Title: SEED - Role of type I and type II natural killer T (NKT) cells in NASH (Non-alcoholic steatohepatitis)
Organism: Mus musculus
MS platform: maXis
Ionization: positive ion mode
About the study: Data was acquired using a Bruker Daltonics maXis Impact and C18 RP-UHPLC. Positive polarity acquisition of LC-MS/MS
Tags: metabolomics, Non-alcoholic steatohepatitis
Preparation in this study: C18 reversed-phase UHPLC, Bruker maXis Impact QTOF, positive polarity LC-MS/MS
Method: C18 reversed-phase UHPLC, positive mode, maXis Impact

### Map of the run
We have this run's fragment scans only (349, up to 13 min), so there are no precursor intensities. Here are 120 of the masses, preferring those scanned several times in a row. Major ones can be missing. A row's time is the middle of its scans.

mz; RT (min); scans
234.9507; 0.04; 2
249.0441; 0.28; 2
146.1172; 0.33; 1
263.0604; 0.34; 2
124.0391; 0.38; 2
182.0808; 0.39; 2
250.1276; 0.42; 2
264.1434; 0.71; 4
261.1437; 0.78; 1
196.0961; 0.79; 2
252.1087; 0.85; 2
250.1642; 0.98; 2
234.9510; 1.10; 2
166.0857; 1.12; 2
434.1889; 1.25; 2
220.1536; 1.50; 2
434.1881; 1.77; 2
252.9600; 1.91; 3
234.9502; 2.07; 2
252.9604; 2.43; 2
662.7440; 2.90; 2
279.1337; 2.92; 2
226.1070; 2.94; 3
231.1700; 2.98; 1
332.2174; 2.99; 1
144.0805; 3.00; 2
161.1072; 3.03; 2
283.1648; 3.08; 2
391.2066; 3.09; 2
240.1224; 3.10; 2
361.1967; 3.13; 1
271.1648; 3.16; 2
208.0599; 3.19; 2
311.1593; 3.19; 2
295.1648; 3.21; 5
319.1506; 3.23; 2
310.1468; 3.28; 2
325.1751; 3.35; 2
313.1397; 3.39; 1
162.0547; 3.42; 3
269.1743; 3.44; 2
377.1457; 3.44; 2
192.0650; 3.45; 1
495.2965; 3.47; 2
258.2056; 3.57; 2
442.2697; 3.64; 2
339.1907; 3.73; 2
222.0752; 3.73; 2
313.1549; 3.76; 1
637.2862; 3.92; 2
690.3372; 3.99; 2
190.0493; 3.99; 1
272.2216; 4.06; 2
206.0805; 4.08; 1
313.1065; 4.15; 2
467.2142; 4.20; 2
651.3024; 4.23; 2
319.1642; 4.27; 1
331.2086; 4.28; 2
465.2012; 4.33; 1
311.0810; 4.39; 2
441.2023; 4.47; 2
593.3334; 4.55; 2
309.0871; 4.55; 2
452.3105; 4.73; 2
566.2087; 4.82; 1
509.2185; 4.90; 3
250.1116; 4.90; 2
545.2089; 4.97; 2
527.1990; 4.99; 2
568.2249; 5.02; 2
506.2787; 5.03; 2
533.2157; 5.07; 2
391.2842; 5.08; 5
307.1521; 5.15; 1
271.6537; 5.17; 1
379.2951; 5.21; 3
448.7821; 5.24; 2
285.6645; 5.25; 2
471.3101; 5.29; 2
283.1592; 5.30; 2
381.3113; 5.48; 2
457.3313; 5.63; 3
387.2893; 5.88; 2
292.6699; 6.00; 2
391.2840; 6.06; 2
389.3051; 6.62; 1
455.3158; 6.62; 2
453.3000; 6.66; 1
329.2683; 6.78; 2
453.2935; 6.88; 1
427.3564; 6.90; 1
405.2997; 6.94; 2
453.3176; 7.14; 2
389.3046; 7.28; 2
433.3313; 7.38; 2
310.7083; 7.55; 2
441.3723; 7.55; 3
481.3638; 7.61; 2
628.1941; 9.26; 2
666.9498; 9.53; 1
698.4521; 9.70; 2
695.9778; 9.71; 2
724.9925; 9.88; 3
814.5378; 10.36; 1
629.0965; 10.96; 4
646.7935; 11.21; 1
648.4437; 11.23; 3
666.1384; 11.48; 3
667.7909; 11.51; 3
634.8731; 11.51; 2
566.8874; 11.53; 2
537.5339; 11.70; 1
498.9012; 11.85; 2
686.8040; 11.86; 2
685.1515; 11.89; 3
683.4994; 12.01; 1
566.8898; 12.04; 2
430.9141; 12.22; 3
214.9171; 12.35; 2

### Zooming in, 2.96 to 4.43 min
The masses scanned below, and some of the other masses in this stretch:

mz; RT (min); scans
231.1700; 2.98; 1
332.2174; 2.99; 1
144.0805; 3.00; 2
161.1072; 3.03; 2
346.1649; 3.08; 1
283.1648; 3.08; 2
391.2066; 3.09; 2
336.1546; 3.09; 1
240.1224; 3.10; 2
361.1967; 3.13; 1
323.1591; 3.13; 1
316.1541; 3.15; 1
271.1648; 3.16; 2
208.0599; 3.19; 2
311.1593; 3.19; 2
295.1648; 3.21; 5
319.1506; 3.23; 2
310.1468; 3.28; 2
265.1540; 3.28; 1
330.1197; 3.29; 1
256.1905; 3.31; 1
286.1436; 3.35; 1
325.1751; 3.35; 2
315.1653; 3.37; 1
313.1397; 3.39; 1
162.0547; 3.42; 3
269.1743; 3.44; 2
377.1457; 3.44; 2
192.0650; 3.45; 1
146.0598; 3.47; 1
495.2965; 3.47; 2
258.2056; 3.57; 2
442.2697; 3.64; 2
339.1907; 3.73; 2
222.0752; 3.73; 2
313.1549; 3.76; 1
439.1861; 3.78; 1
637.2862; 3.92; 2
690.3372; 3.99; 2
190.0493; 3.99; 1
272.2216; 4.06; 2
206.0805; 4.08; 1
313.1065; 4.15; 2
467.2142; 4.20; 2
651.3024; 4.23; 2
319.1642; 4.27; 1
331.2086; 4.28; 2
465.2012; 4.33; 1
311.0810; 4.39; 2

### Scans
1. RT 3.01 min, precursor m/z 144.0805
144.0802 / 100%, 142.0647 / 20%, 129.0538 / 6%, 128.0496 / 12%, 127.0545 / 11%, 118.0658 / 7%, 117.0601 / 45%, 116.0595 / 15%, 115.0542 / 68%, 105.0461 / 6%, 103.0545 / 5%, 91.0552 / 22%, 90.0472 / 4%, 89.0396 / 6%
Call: Composition C10H10N+; not identified further. This scan alone may not settle the call.

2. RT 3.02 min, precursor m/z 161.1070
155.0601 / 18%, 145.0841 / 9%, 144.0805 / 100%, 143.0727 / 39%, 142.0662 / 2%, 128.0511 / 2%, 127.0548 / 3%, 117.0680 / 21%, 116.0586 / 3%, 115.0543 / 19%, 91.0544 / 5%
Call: Tentatively Tryptamine, NCCc1c[nH]c2ccccc12 (C10H12N2, [M+H]+). Class: Indoles and derivatives.
Fragment ions:
  91.0544 C7H7+ (C3H6N2 lost)
  115.0543 C9H7+ (CH6N2 lost)
  143.0727 C10H9N+•
  144.0805 C10H10N+ (NH3 lost)
Chance of each structure for C10H12N2 [M+H]+:
  0.67 Tryptamine, NCCc1c[nH]c2ccccc12
  0.33 not listed

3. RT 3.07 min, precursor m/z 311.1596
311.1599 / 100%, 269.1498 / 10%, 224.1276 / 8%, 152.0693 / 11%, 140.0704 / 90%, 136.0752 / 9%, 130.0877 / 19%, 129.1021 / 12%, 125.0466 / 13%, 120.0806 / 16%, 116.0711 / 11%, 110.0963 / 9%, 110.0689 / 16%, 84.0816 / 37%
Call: Tentative composition C15H23N2O5+.
Fragment ions:
  84.0816 C5H10N+
  110.0963 C7H12N+
  116.0711 C5H10NO2+
  120.0806 C8H10N+
  125.0466 C6H7NO2+•
  129.1021 C6H13N2O+
  136.0752 C8H10NO+
  140.0704 C7H10NO2+
  224.1276 C12H18NO3+ (C3H5NO2 lost)
  269.1498 C13H21N2O4+ (C2H2O lost)
  311.1599 precursor

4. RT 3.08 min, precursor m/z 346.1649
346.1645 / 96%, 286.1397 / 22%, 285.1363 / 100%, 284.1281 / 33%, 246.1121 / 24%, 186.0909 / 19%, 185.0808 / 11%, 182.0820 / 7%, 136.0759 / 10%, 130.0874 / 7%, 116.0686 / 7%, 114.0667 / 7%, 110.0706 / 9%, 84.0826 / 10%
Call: By mass alone: 136.0759 C8H10NO+, 110.0706 C5H8N3+. Formula: undetermined. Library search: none.

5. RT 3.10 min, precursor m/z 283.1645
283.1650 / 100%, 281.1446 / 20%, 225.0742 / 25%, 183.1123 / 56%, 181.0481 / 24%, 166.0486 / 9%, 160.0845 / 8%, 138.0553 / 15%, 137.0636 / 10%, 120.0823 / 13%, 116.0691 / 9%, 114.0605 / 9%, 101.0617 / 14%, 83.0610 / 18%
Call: By mass alone: 138.0553 C7H8NO2+, 83.0610 C4H7N2+. Formula: undetermined. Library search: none.

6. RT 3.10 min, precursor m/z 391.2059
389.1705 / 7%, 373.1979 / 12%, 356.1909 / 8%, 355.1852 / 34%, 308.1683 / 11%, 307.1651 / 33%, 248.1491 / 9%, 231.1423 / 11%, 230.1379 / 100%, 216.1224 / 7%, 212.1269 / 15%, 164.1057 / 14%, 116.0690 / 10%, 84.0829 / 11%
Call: C17H31N2O8+; most likely C17H30N2O8 as [M+H]+. No structure assigned. Class: Carboxylic acids and derivatives.
Fragment ions:
  212.1269 C11H18NO3+
  216.1224 C10H18NO4+
  230.1379 C11H20NO4+
  248.1491 C11H22NO5+
  307.1651 C16H23N2O4+
  355.1852 C17H27N2O6+ (2 H2O lost)
  373.1979 C17H29N2O7+ (H2O lost)
Chance of each structure for C17H30N2O8 [M+H]+:
  0.17 CC(C)CC(NCC(=O)C(O)C(O)C(O)CO)C(=O)N1CCCC1C(=O)O (in silico)
  0.03 CCC(C)C(NCC(=O)C(O)C(O)C(O)CO)C(=O)N1CCCC1C(=O)O (in silico)
  0.80 not listed

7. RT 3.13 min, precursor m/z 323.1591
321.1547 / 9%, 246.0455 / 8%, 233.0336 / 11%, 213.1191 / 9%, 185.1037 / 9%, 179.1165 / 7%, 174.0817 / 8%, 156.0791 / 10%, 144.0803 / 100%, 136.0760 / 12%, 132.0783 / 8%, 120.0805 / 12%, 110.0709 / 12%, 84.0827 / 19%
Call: Tentative composition C16H23N2O5+.
Fragment ions:
  120.0805 C8H10N+
  136.0760 C8H10NO+
  144.0803 C10H10N+

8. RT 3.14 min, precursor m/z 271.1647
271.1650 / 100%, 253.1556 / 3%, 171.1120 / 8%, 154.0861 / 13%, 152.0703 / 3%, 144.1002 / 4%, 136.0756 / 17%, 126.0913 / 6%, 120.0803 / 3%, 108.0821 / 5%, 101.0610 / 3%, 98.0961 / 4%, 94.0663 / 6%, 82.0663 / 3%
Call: C13H23N2O4+; most likely C13H22N2O4 as [M+H]+. No structure assigned.
Fragment ions:
  98.0961 C6H12N+
  120.0803 C8H10N+
  126.0913 C7H12NO+
  136.0756 C8H10NO+
  152.0703 C8H10NO2+
  154.0861 C8H12NO2+
  171.1120 C8H15N2O2+
  271.1650 precursor
Chance of each structure for C13H22N2O4 [M+H]+:
  0.10 O=C(O)CCCCN=CCC=NCCCCC(=O)O (in silico)
  0.90 not listed

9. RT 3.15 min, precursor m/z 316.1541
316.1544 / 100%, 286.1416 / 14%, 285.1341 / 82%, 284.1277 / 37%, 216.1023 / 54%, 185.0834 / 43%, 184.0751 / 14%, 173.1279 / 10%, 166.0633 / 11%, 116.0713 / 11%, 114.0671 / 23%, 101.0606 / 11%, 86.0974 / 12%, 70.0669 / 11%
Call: Neutral losses: CH4O to 284.1277. Ranked ion formulas (unconfirmed): C18H22NO4+ 0.88. Under C18H22NO4+: assigned ions: 284.1277 C17H18NO3+, 216.1023 C13H14NO2+, 184.0751 C12H10NO+, 116.0713 C5H10NO2+. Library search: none.

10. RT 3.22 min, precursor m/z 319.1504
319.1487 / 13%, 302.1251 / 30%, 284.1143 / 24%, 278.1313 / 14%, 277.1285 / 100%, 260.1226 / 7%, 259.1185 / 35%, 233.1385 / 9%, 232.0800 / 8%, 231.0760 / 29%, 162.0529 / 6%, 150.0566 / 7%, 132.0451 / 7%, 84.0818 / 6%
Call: Tentative composition C14H19N6O3+. This scan alone may not settle the call.
Fragment ions:
  132.0451 C8H6NO+
  231.0760 C12H11N2O3+ (C2H8N4 lost)
  233.1385 C12H17N4O+ (C2H2N2O2 lost)
  259.1185 C13H15N4O2+ (CH4N2O lost)
  277.1285 C13H17N4O3+ (CH2N2 lost)
  284.1143 C14H14N5O2+ (H2O + NH3 lost)
  302.1251 C14H16N5O3+ (NH3 lost)
  319.1487 precursor

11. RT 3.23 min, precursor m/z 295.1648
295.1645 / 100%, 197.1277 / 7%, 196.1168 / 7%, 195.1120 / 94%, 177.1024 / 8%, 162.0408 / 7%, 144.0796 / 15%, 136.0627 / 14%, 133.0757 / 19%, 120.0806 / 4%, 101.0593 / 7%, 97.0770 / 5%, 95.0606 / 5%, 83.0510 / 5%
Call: Tentative composition C15H23N2O4+.
Fragment ions:
  95.0606 C5H7N2+
  101.0593 C5H9O2+
  120.0806 C8H10N+
  133.0757 C8H9N2+
  136.0627 C7H8N2O+•
  144.0796 C10H10N+
  177.1024 C10H13N2O+
  195.1120 C10H15N2O2+
  197.1277 C10H17N2O2+ (C5H6O2 lost)
  295.1645 precursor

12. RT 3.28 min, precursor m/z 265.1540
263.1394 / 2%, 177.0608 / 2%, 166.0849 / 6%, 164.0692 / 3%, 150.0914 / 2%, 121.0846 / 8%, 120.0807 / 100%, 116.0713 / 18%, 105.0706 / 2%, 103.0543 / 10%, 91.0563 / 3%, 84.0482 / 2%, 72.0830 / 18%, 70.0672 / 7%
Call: C14H21N2O3+; most likely C14H20N2O3 as [M+H]+. No structure assigned. This scan alone may not settle the call.
Fragment ions:
  103.0543 C8H7+
  116.0713 C5H10NO2+
  120.0807 C8H10N+

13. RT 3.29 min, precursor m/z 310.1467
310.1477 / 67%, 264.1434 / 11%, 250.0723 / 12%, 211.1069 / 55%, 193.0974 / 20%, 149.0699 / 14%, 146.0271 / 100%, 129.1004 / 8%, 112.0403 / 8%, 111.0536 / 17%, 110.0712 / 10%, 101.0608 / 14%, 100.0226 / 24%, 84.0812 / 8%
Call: By mass alone: 110.0712 C5H8N3+, 84.0812 C5H10N+. Formula: undetermined. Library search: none.

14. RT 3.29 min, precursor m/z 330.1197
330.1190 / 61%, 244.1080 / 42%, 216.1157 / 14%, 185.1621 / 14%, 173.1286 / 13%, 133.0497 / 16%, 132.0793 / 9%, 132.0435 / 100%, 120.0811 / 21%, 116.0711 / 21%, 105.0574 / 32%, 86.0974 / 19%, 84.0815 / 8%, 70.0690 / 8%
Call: By mass alone: 120.0811 C8H10N+, 116.0711 C5H10NO2+, 84.0815 C5H10N+. Possible markers: 120.0811 (phenylalanine immonium). Ranked ion formulas (unconfirmed): C14H21ClN3O4+ 0.08. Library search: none.

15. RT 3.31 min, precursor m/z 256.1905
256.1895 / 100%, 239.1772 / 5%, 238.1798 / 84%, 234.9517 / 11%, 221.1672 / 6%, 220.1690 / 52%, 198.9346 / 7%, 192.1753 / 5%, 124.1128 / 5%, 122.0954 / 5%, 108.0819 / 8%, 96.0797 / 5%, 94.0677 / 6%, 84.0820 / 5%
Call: Tentative composition C14H26NO3+.
Fragment ions:
  96.0797 C6H10N+
  122.0954 C8H12N+
  124.1128 C8H14N+
  192.1753 C13H22N+ (CH2O2 + H2O lost)
  220.1690 C14H22NO+ (2 H2O lost)
  238.1798 C14H24NO2+ (H2O lost)
  256.1895 precursor

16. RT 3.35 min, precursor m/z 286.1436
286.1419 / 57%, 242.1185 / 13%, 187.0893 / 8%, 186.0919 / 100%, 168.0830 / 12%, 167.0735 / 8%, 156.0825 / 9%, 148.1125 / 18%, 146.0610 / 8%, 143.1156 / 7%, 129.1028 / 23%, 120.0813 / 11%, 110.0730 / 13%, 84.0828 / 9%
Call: C17H20NO3+; most likely C17H19NO3 as [M+H]+. No structure assigned.
Fragment ions:
  120.0813 C8H10N+
  148.1125 C10H14N+
  186.0919 C12H12NO+
  286.1419 precursor

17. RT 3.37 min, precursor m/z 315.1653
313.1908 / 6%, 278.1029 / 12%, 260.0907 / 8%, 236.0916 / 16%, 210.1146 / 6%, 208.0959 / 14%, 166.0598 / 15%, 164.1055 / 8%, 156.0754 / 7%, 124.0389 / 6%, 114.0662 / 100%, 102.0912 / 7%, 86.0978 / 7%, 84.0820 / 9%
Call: By mass alone: 102.0912 C5H12NO+. Ranked ion formulas (unconfirmed): C13H23N4O5+ 0.09. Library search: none.

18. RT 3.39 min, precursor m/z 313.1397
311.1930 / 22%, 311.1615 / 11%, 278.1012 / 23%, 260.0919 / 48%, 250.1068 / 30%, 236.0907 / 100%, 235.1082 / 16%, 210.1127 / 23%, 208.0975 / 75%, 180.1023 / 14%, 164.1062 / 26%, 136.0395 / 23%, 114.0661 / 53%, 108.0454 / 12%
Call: By mass alone: 114.0661 C4H8N3O+. Formula: undetermined. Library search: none.

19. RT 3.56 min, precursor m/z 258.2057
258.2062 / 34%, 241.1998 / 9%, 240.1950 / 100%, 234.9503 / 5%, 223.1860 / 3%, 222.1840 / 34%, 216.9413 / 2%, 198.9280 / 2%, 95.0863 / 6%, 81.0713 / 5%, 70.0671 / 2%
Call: C14H28NO3+; most likely C14H27NO3 as [M+H]+. No structure assigned. This scan alone may not settle the call.
Fragment ions:
  95.0863 C7H11+
  222.1840 C14H24NO+ (2 H2O lost)
  240.1950 C14H26NO2+ (H2O lost)
  258.2062 precursor

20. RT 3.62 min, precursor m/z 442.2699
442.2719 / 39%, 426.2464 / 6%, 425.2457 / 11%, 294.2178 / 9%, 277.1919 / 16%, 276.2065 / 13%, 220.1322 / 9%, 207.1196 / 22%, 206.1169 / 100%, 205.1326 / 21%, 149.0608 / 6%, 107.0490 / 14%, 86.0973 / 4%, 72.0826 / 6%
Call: C25H36N3O4+; most likely C25H35N3O4 as [M+H]+. No structure assigned. Class: Phenols.
Fragment ions:
  107.0490 C7H7O+
  205.1326 C12H17N2O+
  206.1169 C12H16NO2+
  220.1322 C13H18NO2+
  276.2065 C16H26N3O+
  277.1919 C16H25N2O2+
  294.2178 C16H28N3O2+
  442.2719 precursor
Chance of each structure for C25H35N3O4 [M+H]+:
  0.11 NCCCCN(CCCNC(=O)CCc1ccc(O)cc1)C(=O)CCc1ccc(O)cc1 (in silico)
  0.05 O=C(CCc1ccc(O)cc1)NCCCCNCCCNC(=O)CCc1ccc(O)cc1 (in silico)
  0.84 not listed

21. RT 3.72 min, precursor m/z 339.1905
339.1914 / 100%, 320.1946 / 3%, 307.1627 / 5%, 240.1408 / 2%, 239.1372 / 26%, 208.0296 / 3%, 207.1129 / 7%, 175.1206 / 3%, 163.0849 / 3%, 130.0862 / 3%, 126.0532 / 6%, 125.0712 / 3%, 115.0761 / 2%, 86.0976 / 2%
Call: By mass alone: 130.0862 C6H12NO2+, 125.0712 C6H9N2O+. Formula: undetermined. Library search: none.

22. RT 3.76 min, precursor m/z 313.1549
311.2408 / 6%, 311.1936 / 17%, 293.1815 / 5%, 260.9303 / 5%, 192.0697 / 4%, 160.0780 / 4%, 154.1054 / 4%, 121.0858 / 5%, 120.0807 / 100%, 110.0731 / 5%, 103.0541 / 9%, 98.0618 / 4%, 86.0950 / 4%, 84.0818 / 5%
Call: Likely Phe-Phe, NC(Cc1ccccc1)C(=O)NC(Cc1ccccc1)C(=O)O or a close isomer (C18H20N2O3, [M+H]+). Class: Carboxylic acids and derivatives. This scan alone may not settle the call.
Fragment ions:
  103.0541 C8H7+
  120.0807 C8H10N+

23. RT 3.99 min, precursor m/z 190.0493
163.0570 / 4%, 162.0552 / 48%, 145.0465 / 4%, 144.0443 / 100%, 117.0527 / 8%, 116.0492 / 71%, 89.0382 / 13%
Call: [M+H]+ of C10H7NO3; a weak lead is Kynurenic acid, O=C(O)c1cc(=O)c2ccccc2[nH]1 or something close to it. Class: Quinolines and derivatives.
Fragment ions:
  89.0382 C7H5+
  116.0492 C8H6N+ (C2H2O3 lost)
  144.0443 C9H6NO+ (CH2O2 lost)
  162.0552 C9H8NO2+ (CO lost)
Chance of each structure for C10H7NO3 [M+H]+:
  0.38 Kynurenic acid, O=C(O)c1cc(=O)c2ccccc2[nH]1
  0.05 8-hydroxy-2-quinolinecarboxylic acid, O=C(O)c1ccc2cccc(O)c2n1
  0.57 not listed

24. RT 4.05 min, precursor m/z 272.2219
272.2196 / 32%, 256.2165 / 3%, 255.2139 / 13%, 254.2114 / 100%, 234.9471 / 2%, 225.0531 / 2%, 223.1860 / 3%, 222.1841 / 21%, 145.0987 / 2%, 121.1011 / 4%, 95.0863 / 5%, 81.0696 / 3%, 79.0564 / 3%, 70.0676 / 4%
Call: Tentatively COC(=O)CCCCCCCC1CCC(O)C(C)N1 (C15H29NO3, [M+H]+).
Fragment ions:
  95.0863 C7H11+
  222.1841 C14H24NO+
  254.2114 C15H28NO2+ (H2O lost)
  272.2196 precursor
Chance of each structure for C15H29NO3 [M+H]+:
  0.53 COC(=O)CCCCCCCC1CCC(O)C(C)N1
  0.47 not listed

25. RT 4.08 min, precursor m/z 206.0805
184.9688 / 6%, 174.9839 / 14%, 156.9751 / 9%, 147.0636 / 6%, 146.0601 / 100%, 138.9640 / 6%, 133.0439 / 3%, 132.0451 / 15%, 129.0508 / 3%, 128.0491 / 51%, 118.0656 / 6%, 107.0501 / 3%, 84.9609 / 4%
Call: Tentative composition C11H12NO3+. This scan alone may not settle the call.
Fragment ions:
  118.0656 C8H8N+ (C3H4O3 lost)
  128.0491 C9H6N+ (C2H6O3 lost)
  132.0451 C8H6NO+ (C3H6O2 lost)
  146.0601 C9H8NO+ (C2H4O2 lost)

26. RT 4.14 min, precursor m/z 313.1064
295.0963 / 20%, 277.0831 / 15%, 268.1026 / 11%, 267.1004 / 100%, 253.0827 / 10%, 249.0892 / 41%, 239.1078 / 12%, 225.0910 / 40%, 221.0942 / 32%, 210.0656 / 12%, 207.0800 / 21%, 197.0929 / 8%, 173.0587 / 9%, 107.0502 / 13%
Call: C18H17O5+; most likely C18H16O5 as [M+H]+. No structure assigned. This scan alone may not settle the call.
Fragment ions:
  173.0587 C11H9O2+
  207.0800 C15H11O+
  225.0910 C15H13O2+ (C3H4O3 lost)
  267.1004 C17H15O3+ (CH2O2 lost)
  295.0963 C18H15O4+ (H2O lost)

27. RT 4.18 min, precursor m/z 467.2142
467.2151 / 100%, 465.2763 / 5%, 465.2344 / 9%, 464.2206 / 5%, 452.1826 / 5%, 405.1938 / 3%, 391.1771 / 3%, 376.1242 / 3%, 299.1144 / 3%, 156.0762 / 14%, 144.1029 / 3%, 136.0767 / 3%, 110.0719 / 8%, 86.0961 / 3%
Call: Tentative composition C24H32N2NaO6+. Another ion of the same compound would help confirm this.

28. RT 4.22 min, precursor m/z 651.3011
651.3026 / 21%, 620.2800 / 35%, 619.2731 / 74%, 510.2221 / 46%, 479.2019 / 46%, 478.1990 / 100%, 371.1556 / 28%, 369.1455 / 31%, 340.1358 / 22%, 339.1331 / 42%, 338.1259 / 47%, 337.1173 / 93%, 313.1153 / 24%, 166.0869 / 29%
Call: C34H43N4O9+; most likely C34H42N4O9 as [M+H]+. No structure assigned. Class: Tetrapyrroles and derivatives.
Fragment ions:
  166.0869 C9H12NO2+
  337.1173 C19H17N2O4+
  338.1259 C19H18N2O4+•
  339.1331 C19H19N2O4+
  340.1358 C11H22N3O9+
  369.1455 C20H21N2O5+
  371.1556 C15H23N4O7+
  510.2221 C27H32N3O7+
  619.2731 C33H39N4O8+ (CH4O lost)
  620.2800 C33H40N4O8+•
  651.3026 precursor
Chance of each structure for C34H42N4O9 [M+H]+:
  0.17 COC(=O)C1C(=O)c2c([nH]c(CC3NC(=O)C(C)=C3CCO)c2C)C1c1[nH]c(CC2NC(=O)C(CCO)=C2C)c(C)c1CCC(=O)O (in silico)
  0.83 not listed

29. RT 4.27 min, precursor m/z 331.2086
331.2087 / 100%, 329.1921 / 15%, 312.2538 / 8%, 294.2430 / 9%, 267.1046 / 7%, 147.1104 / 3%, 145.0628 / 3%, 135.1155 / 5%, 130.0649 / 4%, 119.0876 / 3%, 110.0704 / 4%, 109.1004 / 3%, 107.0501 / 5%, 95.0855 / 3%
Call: By mass alone: 130.0649 C9H8N+, 110.0704 C5H8N3+, 109.1004 C8H13+, 95.0855 C7H11+. Possible markers: 130.0649 (indole methylene), 110.0704 (histidine immonium). Formula: undetermined. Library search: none.

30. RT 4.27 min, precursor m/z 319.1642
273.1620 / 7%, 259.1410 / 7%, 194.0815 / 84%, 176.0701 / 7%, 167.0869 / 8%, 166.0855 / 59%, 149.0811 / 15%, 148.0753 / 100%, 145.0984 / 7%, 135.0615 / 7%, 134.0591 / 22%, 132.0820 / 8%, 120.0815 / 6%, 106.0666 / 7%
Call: C17H23N2O4+; most likely C17H22N2O4 as [M+H]+. No structure assigned.
Fragment ions:
  120.0815 C8H10N+
  134.0591 C8H8NO+
  148.0753 C9H10NO+
  166.0855 C9H12NO2+
  176.0701 C10H10NO2+
  194.0815 C10H12NO3+

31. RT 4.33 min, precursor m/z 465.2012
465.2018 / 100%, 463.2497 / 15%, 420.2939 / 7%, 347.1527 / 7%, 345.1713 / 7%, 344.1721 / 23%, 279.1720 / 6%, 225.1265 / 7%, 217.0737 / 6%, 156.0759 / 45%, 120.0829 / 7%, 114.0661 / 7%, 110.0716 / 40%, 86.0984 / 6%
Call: By mass alone: 156.0759 C6H10N3O2+. Formula: undetermined. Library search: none.

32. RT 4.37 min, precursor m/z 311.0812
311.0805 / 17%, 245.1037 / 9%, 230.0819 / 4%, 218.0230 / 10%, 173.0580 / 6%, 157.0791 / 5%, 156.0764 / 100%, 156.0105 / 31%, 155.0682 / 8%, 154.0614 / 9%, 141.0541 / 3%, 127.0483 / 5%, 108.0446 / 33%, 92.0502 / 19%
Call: [M+H]+ of C12H14N4O4S, probably Sulfadimethoxine, COc1cc(NS(=O)(=O)c2ccc(N)cc2)nc(OC)n1. Class: Benzene and substituted derivatives.
Fragment ions:
  92.0502 C6H6N+ from *c1ccc(N)cc1
  108.0446 C6H6NO+
  154.0614 C6H8N3O2+ from *Nc1cc(OC)nc(OC)n1
  156.0105 C6H6NO2S+ from *S(=O)(=O)c1ccc(N)cc1
  156.0764 C6H10N3O2+ from *Nc1cc(OC)nc(OC)n1
  218.0230 C6H8N3O4S+ from *S(=O)(=O)Nc1cc(OC)nc(OC)n1
  245.1037 C12H13N4O2+ (H2O2S lost)
  311.0805 precursor
Chance of each structure for C12H14N4O4S [M+H]+:
  0.79 Sulfadimethoxine, COc1cc(NS(=O)(=O)c2ccc(N)cc2)nc(OC)n1
  0.09 sulphamoprine, COc1cc(OC)nc(NS(=O)(=O)c2ccc(N)cc2)n1
  0.05 Sulfadoxine, COc1ncnc(NS(=O)(=O)c2ccc(N)cc2)c1OC
  0.07 not listed

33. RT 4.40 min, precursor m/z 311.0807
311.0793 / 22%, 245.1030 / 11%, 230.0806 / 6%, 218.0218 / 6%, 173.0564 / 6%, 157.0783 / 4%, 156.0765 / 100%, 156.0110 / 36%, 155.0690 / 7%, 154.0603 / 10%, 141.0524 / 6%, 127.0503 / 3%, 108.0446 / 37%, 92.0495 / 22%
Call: [M+H]+ of C12H14N4O4S, probably Sulfadimethoxine, COc1cc(NS(=O)(=O)c2ccc(N)cc2)nc(OC)n1. Class: Benzene and substituted derivatives.
Fragment ions:
  92.0495 C6H6N+ from *c1ccc(N)cc1
  108.0446 C6H6NO+
  154.0603 C6H8N3O2+ from *Nc1cc(OC)nc(OC)n1
  156.0110 C6H6NO2S+ from *S(=O)(=O)c1ccc(N)cc1
  156.0765 C6H10N3O2+ from *Nc1cc(OC)nc(OC)n1
  218.0218 C6H8N3O4S+ from *S(=O)(=O)Nc1cc(OC)nc(OC)n1
  245.1030 C12H13N4O2+ (H2O2S lost)
  311.0793 precursor
Chance of each structure for C12H14N4O4S [M+H]+:
  0.79 Sulfadimethoxine, COc1cc(NS(=O)(=O)c2ccc(N)cc2)nc(OC)n1
  0.09 sulphamoprine, COc1cc(OC)nc(NS(=O)(=O)c2ccc(N)cc2)n1
  0.05 Sulfadoxine, COc1ncnc(NS(=O)(=O)c2ccc(N)cc2)c1OC
  0.07 not listed

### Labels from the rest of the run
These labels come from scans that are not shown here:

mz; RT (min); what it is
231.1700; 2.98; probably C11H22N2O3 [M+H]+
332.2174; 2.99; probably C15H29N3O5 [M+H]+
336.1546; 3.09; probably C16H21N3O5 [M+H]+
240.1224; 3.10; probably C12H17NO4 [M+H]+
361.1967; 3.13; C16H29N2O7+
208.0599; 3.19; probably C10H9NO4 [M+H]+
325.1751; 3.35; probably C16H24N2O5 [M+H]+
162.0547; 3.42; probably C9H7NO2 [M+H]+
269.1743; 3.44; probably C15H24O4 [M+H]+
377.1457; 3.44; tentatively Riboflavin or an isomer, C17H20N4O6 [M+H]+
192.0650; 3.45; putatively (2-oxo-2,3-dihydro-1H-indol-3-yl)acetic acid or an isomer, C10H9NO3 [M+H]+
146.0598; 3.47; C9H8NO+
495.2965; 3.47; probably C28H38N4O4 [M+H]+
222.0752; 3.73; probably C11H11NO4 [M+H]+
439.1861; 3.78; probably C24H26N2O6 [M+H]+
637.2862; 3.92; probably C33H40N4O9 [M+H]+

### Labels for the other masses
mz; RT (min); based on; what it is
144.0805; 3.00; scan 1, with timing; probably [M+H-NH3]+ of the molecule that gives 161.1072 (tentatively Tryptamine)
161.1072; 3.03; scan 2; tentatively Tryptamine, C10H12N2 [M+H]+
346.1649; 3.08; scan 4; not assigned
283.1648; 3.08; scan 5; not assigned
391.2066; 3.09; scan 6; probably C17H30N2O8 [M+H]+
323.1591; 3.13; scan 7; tentatively C16H23N2O5+
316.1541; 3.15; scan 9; not assigned
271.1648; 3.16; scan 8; probably C13H22N2O4 [M+H]+
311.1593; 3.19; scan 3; tentatively C15H23N2O5+
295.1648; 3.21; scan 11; tentatively C15H23N2O4+
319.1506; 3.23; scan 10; tentatively C14H19N6O3+
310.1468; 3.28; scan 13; not assigned
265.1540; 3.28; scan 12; probably C14H20N2O3 [M+H]+
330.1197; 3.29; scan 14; not assigned
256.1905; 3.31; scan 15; tentatively C14H26NO3+
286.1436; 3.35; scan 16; probably C17H19NO3 [M+H]+
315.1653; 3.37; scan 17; not assigned
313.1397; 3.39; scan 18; not assigned
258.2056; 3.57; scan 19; probably C14H27NO3 [M+H]+
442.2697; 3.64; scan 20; probably C25H35N3O4 [M+H]+
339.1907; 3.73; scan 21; not assigned
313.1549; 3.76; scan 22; likely Phe-Phe or an isomer, C18H20N2O3 [M+H]+
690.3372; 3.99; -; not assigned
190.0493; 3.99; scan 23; tentatively Kynurenic acid or an isomer, C10H7NO3 [M+H]+
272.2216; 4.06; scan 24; tentatively COC(=O)CCCCCCCC1CCC(O)C(C)N1, C15H29NO3 [M+H]+
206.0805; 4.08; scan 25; tentatively C11H12NO3+
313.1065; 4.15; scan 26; probably C18H16O5 [M+H]+
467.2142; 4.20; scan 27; tentatively C24H32N2NaO6+
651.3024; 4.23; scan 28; probably C34H42N4O9 [M+H]+
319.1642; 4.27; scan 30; probably C17H22N2O4 [M+H]+
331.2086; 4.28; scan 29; not assigned
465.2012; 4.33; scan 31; not assigned
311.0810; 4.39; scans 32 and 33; likely Sulfadimethoxine, C12H14N4O4S [M+H]+, often an added standard

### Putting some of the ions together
- At 3.03 min, 2 masses probably come from one molecule, tentatively Tryptamine (C10H12N2): 161.1072 [M+H]+ and 144.0805 [M+H-NH3]+.